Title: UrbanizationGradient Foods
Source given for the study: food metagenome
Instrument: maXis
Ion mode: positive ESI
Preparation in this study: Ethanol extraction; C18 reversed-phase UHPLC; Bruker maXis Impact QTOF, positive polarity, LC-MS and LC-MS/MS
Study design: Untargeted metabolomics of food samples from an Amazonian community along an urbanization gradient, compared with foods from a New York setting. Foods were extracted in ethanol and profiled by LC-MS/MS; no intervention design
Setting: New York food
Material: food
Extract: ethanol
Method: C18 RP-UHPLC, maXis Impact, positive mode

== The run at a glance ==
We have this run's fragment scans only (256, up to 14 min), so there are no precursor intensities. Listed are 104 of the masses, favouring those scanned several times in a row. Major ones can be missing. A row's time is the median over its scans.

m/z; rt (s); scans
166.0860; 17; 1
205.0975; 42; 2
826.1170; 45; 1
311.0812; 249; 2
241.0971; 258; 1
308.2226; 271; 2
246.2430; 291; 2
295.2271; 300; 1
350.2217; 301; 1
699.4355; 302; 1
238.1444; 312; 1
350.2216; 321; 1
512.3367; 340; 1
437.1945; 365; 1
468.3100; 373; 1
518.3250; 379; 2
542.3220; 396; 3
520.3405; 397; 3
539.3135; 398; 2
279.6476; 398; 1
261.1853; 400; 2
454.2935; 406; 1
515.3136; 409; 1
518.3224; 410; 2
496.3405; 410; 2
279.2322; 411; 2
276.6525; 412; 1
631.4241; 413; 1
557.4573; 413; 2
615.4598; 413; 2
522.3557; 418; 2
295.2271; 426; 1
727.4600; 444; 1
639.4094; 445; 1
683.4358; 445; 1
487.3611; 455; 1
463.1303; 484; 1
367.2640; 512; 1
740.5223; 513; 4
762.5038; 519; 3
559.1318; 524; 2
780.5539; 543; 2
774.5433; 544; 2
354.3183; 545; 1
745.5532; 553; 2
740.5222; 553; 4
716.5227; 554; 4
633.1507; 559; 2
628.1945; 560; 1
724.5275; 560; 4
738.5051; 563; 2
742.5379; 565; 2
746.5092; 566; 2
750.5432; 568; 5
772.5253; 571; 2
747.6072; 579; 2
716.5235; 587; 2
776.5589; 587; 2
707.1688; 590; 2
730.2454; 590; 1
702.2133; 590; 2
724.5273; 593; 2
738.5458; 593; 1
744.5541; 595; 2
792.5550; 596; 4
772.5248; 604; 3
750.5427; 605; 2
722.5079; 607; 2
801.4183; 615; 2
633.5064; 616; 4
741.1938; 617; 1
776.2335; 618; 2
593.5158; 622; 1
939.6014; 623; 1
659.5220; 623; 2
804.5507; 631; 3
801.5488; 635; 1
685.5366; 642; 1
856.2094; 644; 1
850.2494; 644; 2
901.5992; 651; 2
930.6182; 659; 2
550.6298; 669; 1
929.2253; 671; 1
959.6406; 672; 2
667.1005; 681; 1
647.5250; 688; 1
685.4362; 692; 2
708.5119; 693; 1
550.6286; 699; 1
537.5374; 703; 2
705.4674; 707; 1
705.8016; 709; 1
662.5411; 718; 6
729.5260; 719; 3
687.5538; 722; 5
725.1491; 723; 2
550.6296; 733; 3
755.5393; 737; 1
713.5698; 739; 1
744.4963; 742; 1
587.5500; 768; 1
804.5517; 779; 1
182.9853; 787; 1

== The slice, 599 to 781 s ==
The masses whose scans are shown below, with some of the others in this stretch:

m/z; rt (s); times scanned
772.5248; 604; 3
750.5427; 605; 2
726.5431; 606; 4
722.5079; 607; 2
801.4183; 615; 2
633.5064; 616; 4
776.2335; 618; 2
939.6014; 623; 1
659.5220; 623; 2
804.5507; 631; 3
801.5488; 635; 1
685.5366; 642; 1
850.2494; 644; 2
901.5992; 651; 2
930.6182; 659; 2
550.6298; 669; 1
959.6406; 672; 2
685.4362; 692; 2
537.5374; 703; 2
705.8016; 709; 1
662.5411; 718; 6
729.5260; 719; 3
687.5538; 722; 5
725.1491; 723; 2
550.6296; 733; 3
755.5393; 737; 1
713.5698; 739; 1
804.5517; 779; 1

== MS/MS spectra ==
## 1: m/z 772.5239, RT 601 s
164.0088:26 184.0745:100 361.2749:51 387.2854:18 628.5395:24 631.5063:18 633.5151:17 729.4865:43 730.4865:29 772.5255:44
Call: The ion is C43H76NNaO7P+. Class: Glycerophospholipids. Another ion of the same compound would help confirm this.
Assigned peaks: 772.5255 precursor; 729.4865 C41H71NaO7P+; 361.2749 C23H37O3+; 164.0088 C2H8NNaO4P+

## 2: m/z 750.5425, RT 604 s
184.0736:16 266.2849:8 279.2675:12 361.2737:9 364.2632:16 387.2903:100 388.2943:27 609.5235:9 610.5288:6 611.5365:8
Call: The ion is C43H77NO7P+. Class: Glycerophospholipids.
Assigned peaks: 387.2903 C25H39O3+; 364.2632 C18H39NO4P+; 361.2737 C23H37O3+; 266.2849 C18H36N+

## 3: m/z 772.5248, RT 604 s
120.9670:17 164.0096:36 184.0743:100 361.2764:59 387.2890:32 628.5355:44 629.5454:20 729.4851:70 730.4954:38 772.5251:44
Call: The ion is C43H76NNaO7P+. Class: Glycerophospholipids. Another ion of the same compound would help confirm this.
Assigned peaks: 772.5251 precursor; 730.4954 C41H72NaO7P+•; 729.4851 C41H71NaO7P+; 387.2890 C23H40NaO3+; 164.0096 C2H8NNaO4P+

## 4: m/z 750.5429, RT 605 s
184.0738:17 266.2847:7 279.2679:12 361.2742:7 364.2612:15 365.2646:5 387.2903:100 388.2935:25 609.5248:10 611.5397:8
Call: The ion is C43H77NO7P+. Class: Glycerophospholipids.
Assigned peaks: 611.5397 C41H71O3+; 387.2903 C25H39O3+; 364.2612 C18H39NO4P+; 361.2742 C23H37O3+; 266.2847 C18H36N+

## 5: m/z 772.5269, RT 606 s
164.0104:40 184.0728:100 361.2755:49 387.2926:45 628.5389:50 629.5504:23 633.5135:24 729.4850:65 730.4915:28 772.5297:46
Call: The ion is C43H76NNaO7P+. Another ion of the same compound would help confirm this.
Assigned peaks: 772.5297 precursor; 730.4915 C41H72NaO7P+•; 729.4850 C41H71NaO7P+; 387.2926 C28H37N+•; 361.2755 C23H37O3+

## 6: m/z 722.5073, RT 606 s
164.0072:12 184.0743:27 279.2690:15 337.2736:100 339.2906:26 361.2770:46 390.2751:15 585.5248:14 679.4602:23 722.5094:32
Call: Ion C39H74NNaO7P+, likely [M+Na]+ of C39H74NO7P; structure open.
Assigned peaks: 722.5094 precursor; 585.5248 C37H70NaO3+; 390.2751 C18H42NNaO4P+; 361.2770 C26H35N+•; 339.2906 C21H39O3+; 279.2690 C19H35O+

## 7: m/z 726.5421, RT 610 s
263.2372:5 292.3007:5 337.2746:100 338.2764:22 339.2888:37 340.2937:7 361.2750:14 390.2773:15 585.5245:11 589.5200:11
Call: Ion C41H77NO7P+, likely [M+H]+ of C41H76NO7P; structure open. Class: Glycerophospholipids.
Assigned peaks: 589.5200 C38H69O4+; 585.5245 C39H69O3+; 390.2773 C20H41NO4P+; 361.2750 C23H37O3+; 337.2746 C21H37O3+; 292.3007 C20H38N+; 263.2372 C18H31O+

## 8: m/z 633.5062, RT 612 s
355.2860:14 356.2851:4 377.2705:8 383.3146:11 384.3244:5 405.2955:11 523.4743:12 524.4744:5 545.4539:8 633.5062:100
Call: Ion C37H70NaO6+, likely [M+Na]+ of C37H70O6; structure open. Class: Glycerolipids.
Assigned peaks: 633.5062 precursor; 545.4539 C33H62NaO4+; 523.4743 C33H63O4+; 383.3146 C21H44NaO4+; 355.2860 C21H39O4+

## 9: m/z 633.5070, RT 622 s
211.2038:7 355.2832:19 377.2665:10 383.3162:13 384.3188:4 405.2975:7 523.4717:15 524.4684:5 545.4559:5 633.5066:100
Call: Ion C37H70NaO6+, likely [M+Na]+ of C37H70O6; structure open. Class: Glycerolipids.
Assigned peaks: 633.5066 precursor; 545.4559 C33H62NaO4+; 523.4717 C31H64NaO4+; 405.2975 C23H42NaO4+; 383.3162 C23H43O4+; 377.2665 C21H38NaO4+; 355.2832 C19H40NaO4+

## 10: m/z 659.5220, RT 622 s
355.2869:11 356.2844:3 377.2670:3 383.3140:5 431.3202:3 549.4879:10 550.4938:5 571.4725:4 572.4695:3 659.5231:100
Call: The ion is C39H72NaO6+. Class: Glycerolipids.
Assigned peaks: 659.5231 precursor; 383.3140 C21H44NaO4+; 377.2670 C21H38NaO4+

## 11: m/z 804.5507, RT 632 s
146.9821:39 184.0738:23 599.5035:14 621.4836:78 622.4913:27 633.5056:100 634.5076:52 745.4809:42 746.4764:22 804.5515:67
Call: Ion C44H80NNaO8P+, likely [M+Na]+ of C44H80NO8P; structure open.
Assigned peaks: 804.5515 precursor; 746.4764 C40H70NNaO8P+; 745.4809 C41H71NaO8P+; 146.9821 C2H5NaO4P+

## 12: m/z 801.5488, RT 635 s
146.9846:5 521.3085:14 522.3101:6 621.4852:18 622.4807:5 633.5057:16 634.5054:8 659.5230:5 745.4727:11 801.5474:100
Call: Precursor loses C6H12O6 to 621.4852.

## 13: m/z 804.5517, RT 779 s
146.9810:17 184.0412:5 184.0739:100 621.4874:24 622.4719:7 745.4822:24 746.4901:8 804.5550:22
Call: Lipid PC 38:7 (C46H78NO8P, [M+H]+); chains and positions are not fixed.
Assigned peaks: 804.5550 precursor; 745.4822 C43H70O8P+

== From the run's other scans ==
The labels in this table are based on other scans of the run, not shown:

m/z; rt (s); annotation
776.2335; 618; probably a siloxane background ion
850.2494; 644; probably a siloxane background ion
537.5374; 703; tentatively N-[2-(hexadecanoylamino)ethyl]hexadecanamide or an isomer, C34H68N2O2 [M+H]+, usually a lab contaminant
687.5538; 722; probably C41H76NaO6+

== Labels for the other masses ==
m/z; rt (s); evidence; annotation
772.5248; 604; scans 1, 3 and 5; probably C43H76NNaO7P+
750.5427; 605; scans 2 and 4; C43H77NO7P+
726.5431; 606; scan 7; probably C41H76NO7P [M+H]+
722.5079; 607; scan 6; probably C39H74NO7P [M+Na]+
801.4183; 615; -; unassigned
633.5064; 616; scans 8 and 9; probably C37H70O6 [M+Na]+
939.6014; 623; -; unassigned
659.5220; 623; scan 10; C39H72NaO6+
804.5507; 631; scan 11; probably C44H80NO8P [M+Na]+
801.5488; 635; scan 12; unassigned
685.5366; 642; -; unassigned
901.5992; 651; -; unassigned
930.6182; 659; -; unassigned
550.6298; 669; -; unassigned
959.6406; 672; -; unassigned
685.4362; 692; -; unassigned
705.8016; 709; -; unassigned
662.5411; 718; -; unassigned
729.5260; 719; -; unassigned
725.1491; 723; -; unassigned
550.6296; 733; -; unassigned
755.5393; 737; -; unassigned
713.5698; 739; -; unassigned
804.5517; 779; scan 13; PC 38:7, C46H78NO8P [M+H]+